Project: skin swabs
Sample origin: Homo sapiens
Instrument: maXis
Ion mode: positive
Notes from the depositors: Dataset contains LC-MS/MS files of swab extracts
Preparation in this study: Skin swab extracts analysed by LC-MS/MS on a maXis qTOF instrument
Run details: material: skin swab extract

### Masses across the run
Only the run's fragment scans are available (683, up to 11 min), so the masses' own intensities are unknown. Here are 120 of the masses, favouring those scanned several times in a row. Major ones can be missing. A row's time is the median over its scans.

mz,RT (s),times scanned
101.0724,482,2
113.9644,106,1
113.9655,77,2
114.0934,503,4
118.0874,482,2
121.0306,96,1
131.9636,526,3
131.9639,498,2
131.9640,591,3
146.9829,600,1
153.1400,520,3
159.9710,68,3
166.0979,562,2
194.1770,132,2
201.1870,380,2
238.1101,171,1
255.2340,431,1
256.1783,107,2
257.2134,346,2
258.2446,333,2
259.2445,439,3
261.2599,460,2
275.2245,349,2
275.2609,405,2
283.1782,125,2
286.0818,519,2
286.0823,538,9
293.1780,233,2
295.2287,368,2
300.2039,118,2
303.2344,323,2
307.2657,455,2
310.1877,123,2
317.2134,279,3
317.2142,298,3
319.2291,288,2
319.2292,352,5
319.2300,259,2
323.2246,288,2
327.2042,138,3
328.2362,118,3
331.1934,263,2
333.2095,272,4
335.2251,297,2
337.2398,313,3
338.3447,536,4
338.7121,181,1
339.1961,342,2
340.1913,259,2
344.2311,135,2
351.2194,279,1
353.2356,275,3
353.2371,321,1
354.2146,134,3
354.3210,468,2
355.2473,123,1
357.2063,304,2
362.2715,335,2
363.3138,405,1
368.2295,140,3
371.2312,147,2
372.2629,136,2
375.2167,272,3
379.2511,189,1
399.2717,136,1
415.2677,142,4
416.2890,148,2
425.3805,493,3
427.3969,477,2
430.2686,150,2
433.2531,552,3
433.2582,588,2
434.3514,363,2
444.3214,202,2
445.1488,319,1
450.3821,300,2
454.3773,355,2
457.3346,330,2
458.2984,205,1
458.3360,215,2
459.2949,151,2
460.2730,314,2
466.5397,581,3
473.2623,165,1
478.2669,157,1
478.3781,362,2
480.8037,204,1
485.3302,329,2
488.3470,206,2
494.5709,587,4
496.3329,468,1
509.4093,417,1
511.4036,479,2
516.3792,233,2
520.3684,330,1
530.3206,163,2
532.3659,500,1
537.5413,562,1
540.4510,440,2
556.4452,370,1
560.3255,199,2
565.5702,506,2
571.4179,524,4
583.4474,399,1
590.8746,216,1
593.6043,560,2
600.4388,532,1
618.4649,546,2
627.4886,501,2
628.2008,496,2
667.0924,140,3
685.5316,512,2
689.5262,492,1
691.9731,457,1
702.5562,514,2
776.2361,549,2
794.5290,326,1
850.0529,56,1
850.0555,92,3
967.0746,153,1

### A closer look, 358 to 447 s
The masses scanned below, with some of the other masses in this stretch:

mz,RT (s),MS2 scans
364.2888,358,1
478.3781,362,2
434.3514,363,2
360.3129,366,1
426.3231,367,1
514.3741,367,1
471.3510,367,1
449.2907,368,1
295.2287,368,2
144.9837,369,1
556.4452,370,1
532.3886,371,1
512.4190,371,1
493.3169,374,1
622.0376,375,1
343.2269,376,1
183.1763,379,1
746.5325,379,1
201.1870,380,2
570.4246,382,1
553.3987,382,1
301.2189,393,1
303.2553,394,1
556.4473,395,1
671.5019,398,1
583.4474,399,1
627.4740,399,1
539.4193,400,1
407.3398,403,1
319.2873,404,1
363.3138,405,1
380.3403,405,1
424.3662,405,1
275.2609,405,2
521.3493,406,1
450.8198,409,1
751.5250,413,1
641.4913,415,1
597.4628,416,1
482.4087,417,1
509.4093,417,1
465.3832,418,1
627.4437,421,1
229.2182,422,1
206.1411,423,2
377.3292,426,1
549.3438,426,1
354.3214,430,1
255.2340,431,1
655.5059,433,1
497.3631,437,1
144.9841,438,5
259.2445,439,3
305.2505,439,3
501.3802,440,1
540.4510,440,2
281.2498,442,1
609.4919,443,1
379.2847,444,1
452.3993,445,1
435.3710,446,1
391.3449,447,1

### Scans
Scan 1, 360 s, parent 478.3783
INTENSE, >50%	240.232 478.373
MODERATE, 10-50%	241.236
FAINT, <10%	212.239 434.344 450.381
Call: Tentative composition C25H52NO7+.
Fragment ions:
  478.373: C25H52NO7+ (precursor)
  450.381: C24H52NO6+ loss of CO
  434.344: C23H48NO6+ loss of C2H4O
  240.232: C15H30NO+
  212.239: C14H30N+
Possible structures for C25H51NO7 [M+H]+ (probability):
  0.20 CCCCCCCCCCCCN(C=O)CCOCCOCCOCCOCCOCCO (in silico)
  0.80 not listed

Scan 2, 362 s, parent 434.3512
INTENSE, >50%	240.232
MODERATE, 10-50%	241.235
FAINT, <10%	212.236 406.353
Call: Tentative composition C23H48NO6+.
Fragment ions:
  406.353: C22H48NO5+ loss of CO
  240.232: C15H30NO+ loss of C8H18O5
  212.236: C14H30N+
Possible structures for C23H47NO6 [M+H]+ (probability):
  0.20 CCCCCCCCCCCCN(C=O)CCOCCOCCOCCOCCO (in silico)
  0.80 not listed

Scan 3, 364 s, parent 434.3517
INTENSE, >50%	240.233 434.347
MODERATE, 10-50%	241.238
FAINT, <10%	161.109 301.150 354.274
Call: Tentative composition C23H48NO6+. This scan alone may not settle the call.
Fragment ions:
  434.347: C23H48NO6+ (precursor)
  240.233: C15H30NO+ loss of C8H18O5
Possible structures for C23H47NO6 [M+H]+ (probability):
  0.13 CCCCCCCCCCCCN(C=O)CCOCCOCCOCCOCCO (in silico)
  0.87 not listed

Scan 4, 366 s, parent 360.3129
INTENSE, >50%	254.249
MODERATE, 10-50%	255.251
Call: C20H42NO4+; most likely C20H41NO4 as [M+H]+. No structure assigned. This scan alone may not settle the call.
Fragment ions:
  254.249: C16H32NO+ loss of C4H10O3
Possible structures for C20H41NO4 [M+H]+ (probability):
  0.12 CCCCCCCCCCCCCC(=O)NCCOCCOCCO (in silico)
  0.88 not listed

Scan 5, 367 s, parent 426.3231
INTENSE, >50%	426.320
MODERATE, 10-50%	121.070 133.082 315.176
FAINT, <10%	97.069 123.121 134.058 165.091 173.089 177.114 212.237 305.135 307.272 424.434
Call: Tentative composition C22H45NNaO5+. This ion alone may not settle the call.

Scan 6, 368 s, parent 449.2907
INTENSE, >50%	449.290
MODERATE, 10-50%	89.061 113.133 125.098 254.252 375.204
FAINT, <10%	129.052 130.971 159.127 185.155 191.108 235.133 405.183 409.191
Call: Small ions: 113.133 C8H17+, 89.061 C4H9O2+. Possible markers: 89.061 (polyethylene glycol unit). Formula: undetermined. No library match.

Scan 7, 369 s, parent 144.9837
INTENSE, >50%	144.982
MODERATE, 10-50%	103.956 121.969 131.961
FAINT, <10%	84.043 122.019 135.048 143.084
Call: Likely chromium adduct ion: CrC2H7NO3+.

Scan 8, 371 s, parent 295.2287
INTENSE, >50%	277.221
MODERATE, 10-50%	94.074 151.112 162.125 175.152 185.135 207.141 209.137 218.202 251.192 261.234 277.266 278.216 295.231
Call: Composition C18H31O3+; not identified further. This scan alone may not settle the call.

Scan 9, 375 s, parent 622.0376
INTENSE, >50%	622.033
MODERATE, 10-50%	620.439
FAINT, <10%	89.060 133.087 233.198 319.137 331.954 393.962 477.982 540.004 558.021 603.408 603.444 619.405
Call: Neutral losses: CH2O2 + H2O to 558.021. Small ions: 89.060 C4H9O2+. Possible markers: 89.060 (polyethylene glycol unit). Formula: undetermined. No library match.

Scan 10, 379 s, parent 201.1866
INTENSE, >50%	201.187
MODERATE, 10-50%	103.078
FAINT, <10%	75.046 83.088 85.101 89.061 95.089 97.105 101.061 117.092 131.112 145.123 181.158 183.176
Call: C12H25O2+; most likely C12H24O2 as [M+H]+. No structure assigned. Likely class: Fatty Acyls.
Fragment ions:
  183.176: C12H23O+ loss of H2O
  145.123: C8H17O2+ loss of C4H8
  117.092: C6H13O2+ loss of C6H12
  101.061: C5H9O2+ loss of C7H16
  85.101: C6H13+ loss of C6H12O2
Possible structures for C12H24O2 [M+H]+ (probability):
  0.11 Dodecanoic acid, CCCCCCCCCCCC(=O)O
  0.04 Methyl undecanoate, CCCCCCCCCCC(=O)OC
  0.85 not listed

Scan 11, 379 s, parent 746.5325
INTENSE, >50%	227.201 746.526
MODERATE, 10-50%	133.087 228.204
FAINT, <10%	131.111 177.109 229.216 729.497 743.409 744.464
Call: [M+NH4]+ of C36H72O14; a weak lead is CCCCCCCCCCCC(=O)OCCOCCOCCOCCOCCOCCOCCOCCOCCOCCOCCOCCO or something close to it. Likely class: Fatty Acyls.
Fragment ions:
  746.526: C36H76NO14+ (precursor)
  729.497: C36H73O14+ loss of NH3
  229.216: C14H29O2+
  227.201: C14H27O2+
  133.087: C6H13O3+

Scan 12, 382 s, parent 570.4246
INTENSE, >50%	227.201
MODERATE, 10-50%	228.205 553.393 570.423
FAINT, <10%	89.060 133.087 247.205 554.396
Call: [M+NH4]+ of C28H56O10; probably CCCCCCCCCCCC(=O)OCCOCCOCCOCCOCCOCCOCCOCCO or a near isomer. Likely class: Fatty Acyls.
Fragment ions:
  570.423: C28H60NO10+ (precursor)
  553.393: C28H57O10+ loss of NH3
  247.205: C17H27O+
  227.201: C14H27O2+
  133.087: C6H13O3+
  89.060: C4H9O2+

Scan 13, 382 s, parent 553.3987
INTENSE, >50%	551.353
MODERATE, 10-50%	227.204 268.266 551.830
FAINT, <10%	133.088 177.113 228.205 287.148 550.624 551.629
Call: Appears at about the same time as scan 12, and the two masses fit one molecule, C28H56O10, as [M+NH4]+ there and [M+H]+ here. So this ion is probably C28H57O10+.

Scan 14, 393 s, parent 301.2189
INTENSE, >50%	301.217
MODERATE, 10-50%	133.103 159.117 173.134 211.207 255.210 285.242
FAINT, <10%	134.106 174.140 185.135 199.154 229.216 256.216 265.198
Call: Tentative composition C20H29O2+.

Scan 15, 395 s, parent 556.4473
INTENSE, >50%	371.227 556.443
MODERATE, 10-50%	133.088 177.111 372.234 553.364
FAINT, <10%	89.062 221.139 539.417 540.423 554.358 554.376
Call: Tentative composition C28H62NO9+. This scan alone may not settle the call.
Fragment ions:
  556.443: C28H62NO9+ (precursor)
  539.417: C28H59O9+ loss of NH3
  371.227: C16H35O9+ loss of C12H27N
  221.139: C10H21O5+
  177.111: C8H17O4+

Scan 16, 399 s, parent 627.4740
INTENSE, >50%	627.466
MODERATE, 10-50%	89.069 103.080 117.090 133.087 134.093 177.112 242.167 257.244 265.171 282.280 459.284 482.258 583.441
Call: Tentative composition C32H67O11+. This scan alone may not settle the call.

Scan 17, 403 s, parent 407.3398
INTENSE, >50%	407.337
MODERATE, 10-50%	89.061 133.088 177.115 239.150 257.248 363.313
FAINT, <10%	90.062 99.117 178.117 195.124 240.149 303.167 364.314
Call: [M+H]+ of C22H46O6; a weak lead is Laureth-5, CCCCCCCCCCCCOCCOCCOCCOCCOCCO or something close to it. Likely class: Organooxygen compounds. This scan alone may not settle the call.
Fragment ions:
  407.337: C22H47O6+ (precursor)
  363.313: C20H43O5+ loss of C2H4O
  257.248: C16H33O2+ loss of C6H14O4
  239.150: C10H23O6+ loss of C12H24
  195.124: C8H19O5+
  99.117: C7H15+
Possible structures for C22H46O6 [M+H]+ (probability):
  0.28 Laureth-5, CCCCCCCCCCCCOCCOCCOCCOCCOCCO
  0.11 CCCCCCCC(C)CCCOCCOCCOCCOCCOCCO
  0.05 CCCCCCCCCC(C)COCCOCCOCCOCCOCCO
  0.04 CCCCCCC(C)CCCCOCCOCCOCCOCCOCCO
  0.52 not listed

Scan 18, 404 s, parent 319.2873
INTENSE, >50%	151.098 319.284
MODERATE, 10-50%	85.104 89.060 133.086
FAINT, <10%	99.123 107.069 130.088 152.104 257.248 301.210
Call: Composition C18H39O4+; not identified further. This scan alone may not settle the call.

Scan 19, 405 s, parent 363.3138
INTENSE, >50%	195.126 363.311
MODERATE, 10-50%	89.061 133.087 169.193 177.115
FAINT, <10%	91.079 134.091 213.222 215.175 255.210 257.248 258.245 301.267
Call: Composition C20H43O5+; not identified further. Likely class: Organooxygen compounds. This scan alone may not settle the call.
Fragment ions:
  363.311: C20H43O5+ (precursor)
  257.248: C16H33O2+ loss of C4H10O3
  213.222: C14H29O+ loss of C6H14O4
  169.193: C12H25+ loss of C8H18O5

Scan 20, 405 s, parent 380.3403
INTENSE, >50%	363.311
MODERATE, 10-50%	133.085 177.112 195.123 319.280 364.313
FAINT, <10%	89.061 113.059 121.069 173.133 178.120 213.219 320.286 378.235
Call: [M+NH4]+ of C20H42O5; a weak lead is 3,6,9,12-Tetraoxatetracosan-1-ol, CCCCCCCCCCCCOCCOCCOCCOCCO or something close to it. Likely class: Organooxygen compounds.
Fragment ions:
  363.311: C20H43O5+ loss of NH3
  195.123: C8H19O5+ loss of C12H27N
  173.133: C13H17+
  113.059: C6H9O2+

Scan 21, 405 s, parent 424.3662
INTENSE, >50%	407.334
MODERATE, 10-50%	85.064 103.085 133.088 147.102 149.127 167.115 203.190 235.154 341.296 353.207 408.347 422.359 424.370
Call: Comes out with scan 17, and together they fit one molecule, C22H46O6, as [M+H]+ there and [M+NH4]+ here. [M+NH4]+ of C22H46O6; a weak lead is Laureth-5, CCCCCCCCCCCCOCCOCCOCCOCCOCCO or something close to it. Likely class: Organooxygen compounds. This scan alone may not settle the call.
Fragment ions:
  407.334: C22H47O6+ loss of NH3
  147.102: C7H15O3+
  85.064: C5H9O+

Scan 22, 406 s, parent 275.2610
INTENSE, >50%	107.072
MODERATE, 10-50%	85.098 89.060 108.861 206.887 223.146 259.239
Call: [M+H]+ of C16H34O3; a weak lead is 2-(2-dodecoxyethoxy)ethanol, CCCCCCCCCCCCOCCOCCO or something close to it. Likely class: Organooxygen compounds. This scan alone may not settle the call.
Fragment ions:
  107.072: C4H11O3+ loss of C12H24

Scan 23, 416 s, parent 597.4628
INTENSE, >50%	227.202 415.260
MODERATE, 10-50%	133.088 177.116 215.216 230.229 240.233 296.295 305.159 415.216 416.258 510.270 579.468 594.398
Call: Tentative composition C31H65O10+. This scan alone may not settle the call. Much of the strong signal is not assigned to this ion.

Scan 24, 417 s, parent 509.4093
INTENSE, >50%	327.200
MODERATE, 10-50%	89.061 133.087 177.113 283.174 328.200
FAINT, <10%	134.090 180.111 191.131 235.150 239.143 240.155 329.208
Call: Tentative composition C27H57O8+. This ion alone may not settle the call.
Fragment ions:
  327.200: C14H31O8+ loss of C13H26
  283.174: C12H27O7+

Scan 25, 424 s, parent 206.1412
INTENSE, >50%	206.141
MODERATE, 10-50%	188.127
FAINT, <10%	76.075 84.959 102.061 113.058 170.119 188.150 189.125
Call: [M+H]+ of C9H19NO4; a weak lead is Dexpanthenol, CC(C)(CO)C(O)C(=O)NCCCO or something close to it.
Fragment ions:
  206.141: C9H20NO4+ (precursor)
  188.127: C9H18NO3+ loss of H2O
  170.119: C9H16NO2+ loss of 2 H2O
  113.058: C6H9O2+
  76.075: C3H10NO+ loss of C6H10O3
Possible structures for C9H19NO4 [M+H]+ (probability):
  0.34 Dexpanthenol, CC(C)(CO)C(O)C(=O)NCCCO
  0.04 CC(O)CNC(=O)C(O)C(C)(C)CO (in silico)
  0.62 not listed

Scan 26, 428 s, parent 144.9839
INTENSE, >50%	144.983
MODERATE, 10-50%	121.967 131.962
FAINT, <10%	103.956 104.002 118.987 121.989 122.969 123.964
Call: Tentative composition C5H2N2NaS+. This scan alone may not settle the call.

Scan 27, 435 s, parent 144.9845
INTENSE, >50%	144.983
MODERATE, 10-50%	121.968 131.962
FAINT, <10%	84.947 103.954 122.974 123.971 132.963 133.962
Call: Tentative composition C5H2N2NaS+. This scan alone may not settle the call.

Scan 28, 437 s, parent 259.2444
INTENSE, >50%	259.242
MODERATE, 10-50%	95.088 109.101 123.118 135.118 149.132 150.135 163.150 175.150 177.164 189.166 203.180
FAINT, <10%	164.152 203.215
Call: Composition C19H31+; not identified further.
Fragment ions:
  259.242: C19H31+ (precursor)
  203.180: C15H23+ loss of C4H8
  177.164: C13H21+ loss of C6H10
  175.150: C13H19+ loss of C6H12
  149.132: C11H17+ loss of C8H14
  135.118: C10H15+ loss of C9H16
  123.118: C9H15+ loss of C10H16
  109.101: C8H13+ loss of C11H18

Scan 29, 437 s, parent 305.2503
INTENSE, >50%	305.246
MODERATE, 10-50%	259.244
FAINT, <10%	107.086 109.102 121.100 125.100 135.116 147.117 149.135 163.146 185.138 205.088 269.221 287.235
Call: Tentative composition C20H33O2+.
Fragment ions:
  305.246: C20H33O2+ (precursor)
  287.235: C20H31O+ loss of H2O
  259.244: C19H31+ loss of CH2O2
  147.117: C11H15+ loss of C9H18O2
  135.116: C10H15+ loss of C10H18O2
  121.100: C9H13+ loss of C11H20O2
  109.102: C8H13+ loss of C12H20O2
  107.086: C8H11+ loss of C12H22O2

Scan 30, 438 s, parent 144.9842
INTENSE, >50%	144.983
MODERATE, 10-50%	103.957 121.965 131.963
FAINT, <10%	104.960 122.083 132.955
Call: Likely chromium adduct ion: CrC2H7NO3+.

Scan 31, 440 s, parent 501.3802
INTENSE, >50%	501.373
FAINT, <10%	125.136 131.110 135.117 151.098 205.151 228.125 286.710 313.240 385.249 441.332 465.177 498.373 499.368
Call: Tentative composition C26H54NaO7+. This ion alone may not settle the call.

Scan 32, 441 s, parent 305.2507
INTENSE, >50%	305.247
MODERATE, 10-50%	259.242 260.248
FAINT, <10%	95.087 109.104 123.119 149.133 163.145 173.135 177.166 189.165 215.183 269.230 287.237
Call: Tentative composition C20H33O2+.
Fragment ions:
  305.247: C20H33O2+ (precursor)
  287.237: C20H31O+ loss of H2O
  259.242: C19H31+ loss of CH2O2
  189.165: C14H21+ loss of C6H12O2
  149.133: C11H17+ loss of C9H16O2
  95.087: C7H11+

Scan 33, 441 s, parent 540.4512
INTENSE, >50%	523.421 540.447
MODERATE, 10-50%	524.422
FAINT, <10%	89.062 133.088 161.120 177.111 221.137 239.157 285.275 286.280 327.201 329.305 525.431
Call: Tentative composition C28H62NO8+. This ion alone may not settle the call.
Fragment ions:
  540.447: C28H62NO8+ (precursor)
  523.421: C28H59O8+ loss of NH3
  327.201: C14H31O8+
  285.275: C18H37O2+

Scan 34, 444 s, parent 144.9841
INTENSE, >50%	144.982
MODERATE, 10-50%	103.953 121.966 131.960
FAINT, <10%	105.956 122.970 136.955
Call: Likely chromium adduct ion: CrC2H7NO3+.

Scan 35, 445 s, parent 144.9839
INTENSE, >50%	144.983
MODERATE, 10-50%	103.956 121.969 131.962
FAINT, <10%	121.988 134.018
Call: Tentative composition C5H2N2NaS+. This scan alone may not settle the call.

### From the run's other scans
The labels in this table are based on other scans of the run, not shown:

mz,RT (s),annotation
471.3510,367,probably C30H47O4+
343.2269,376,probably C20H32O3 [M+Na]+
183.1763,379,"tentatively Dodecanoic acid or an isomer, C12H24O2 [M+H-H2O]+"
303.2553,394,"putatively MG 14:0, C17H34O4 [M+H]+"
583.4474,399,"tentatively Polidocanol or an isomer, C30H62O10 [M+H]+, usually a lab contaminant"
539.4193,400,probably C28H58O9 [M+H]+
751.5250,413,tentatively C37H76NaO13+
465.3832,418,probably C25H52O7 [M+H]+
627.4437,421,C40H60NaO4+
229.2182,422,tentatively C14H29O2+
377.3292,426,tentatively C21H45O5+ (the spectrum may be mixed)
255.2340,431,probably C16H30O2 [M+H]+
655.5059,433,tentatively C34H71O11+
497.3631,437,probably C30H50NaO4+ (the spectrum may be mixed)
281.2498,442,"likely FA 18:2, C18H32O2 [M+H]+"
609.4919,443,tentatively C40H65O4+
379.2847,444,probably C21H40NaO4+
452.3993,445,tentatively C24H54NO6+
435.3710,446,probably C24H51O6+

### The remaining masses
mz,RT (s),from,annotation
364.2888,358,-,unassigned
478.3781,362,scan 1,tentatively C25H52NO7+
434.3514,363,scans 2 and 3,tentatively C23H48NO6+
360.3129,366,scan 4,probably C20H41NO4 [M+H]+
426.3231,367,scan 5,tentatively C22H45NNaO5+
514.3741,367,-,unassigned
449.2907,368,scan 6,unassigned
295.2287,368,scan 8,probably C18H31O3+
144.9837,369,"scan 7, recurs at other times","probably a chromium adduct ion (perhaps background, or a peak's tail)"
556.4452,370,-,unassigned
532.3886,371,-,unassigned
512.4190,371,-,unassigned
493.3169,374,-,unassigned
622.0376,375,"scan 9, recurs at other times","unassigned (perhaps background, or a peak's tail)"
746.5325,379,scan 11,"tentatively CCCCCCCCCCCC(=O)OCCOCCOCCOCCOCCOCCOCCOCCOCCOCCOCCOCCO or an isomer, C36H72O14 [M+NH4]+, usually a lab contaminant"
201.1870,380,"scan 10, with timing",probably [M+H]+ of the molecule that gives 183.1763 (tentatively Dodecanoic acid or an isomer)
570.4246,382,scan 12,"likely CCCCCCCCCCCC(=O)OCCOCCOCCOCCOCCOCCOCCOCCO or an isomer, C28H56O10 [M+NH4]+, usually a lab contaminant"
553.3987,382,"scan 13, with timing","probably [M+H]+ of the molecule that gives 570.4246 (likely CCCCCCCCCCCC(=O)OCCOCCOCCOCCOCCOCCOCCOCCO or an isomer), usually a lab contaminant"
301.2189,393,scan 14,tentatively C20H29O2+
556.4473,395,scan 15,tentatively C28H62NO9+
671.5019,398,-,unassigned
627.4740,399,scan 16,tentatively C32H67O11+
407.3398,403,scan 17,"tentatively Laureth-5 or an isomer, C22H46O6 [M+H]+, usually a lab contaminant"
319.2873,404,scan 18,probably C18H39O4+
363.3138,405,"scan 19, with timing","probably [M+H]+ of the molecule that gives 380.3403 (tentatively 3,6,9,12-Tetraoxatetracosan-1-ol or an isomer), usually a lab contaminant"
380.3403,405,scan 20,"tentatively 3,6,9,12-Tetraoxatetracosan-1-ol or an isomer, C20H42O5 [M+NH4]+, usually a lab contaminant"
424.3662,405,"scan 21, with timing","probably [M+NH4]+ of the molecule that gives 407.3398 (tentatively Laureth-5 or an isomer), usually a lab contaminant"
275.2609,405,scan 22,"tentatively 2-(2-dodecoxyethoxy)ethanol or an isomer, C16H34O3 [M+H]+, usually a lab contaminant"
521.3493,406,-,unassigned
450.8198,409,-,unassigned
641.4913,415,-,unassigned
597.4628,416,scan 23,tentatively C31H65O10+ (the spectrum may be mixed)
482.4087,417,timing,probably [M+NH4]+ of the molecule that gives 465.3832 (C25H52O7)
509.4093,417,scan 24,tentatively C27H57O8+
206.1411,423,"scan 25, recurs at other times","tentatively Dexpanthenol or an isomer, C9H19NO4 [M+H]+ (perhaps background, or a peak's tail)"
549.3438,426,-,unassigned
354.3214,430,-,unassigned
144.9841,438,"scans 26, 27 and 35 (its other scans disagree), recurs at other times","tentatively C5H2N2NaS+ (perhaps background, or a peak's tail)"
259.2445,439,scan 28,C19H31+
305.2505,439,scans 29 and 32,tentatively C20H33O2+
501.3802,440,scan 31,tentatively C26H54NaO7+
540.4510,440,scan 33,tentatively C28H62NO8+
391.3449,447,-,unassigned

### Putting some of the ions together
- At 379 s, 2 masses probably come from one molecule, tentatively Dodecanoic acid or an isomer (C12H24O2): 183.1763 [M+H-H2O]+ and 201.1870 [M+H]+.
- At 382 s, 2 masses probably come from one molecule, likely CCCCCCCCCCCC(=O)OCCOCCOCCOCCOCCOCCOCCOCCO or an isomer (C28H56O10), usually a lab contaminant: 570.4246 [M+NH4]+ and 553.3987 [M+H]+.
- At 403 s, 2 masses probably come from one molecule, tentatively Laureth-5 or an isomer (C22H46O6), usually a lab contaminant: 407.3398 [M+H]+ and 424.3662 [M+NH4]+.
- At 405 s, 2 masses probably come from one molecule, tentatively 3,6,9,12-Tetraoxatetracosan-1-ol or an isomer (C20H42O5), usually a lab contaminant: 380.3403 [M+NH4]+ and 363.3138 [M+H]+.
- At 418 s, 2 masses probably come from one molecule, C25H52O7: 465.3832 [M+H]+ and 482.4087 [M+NH4]+.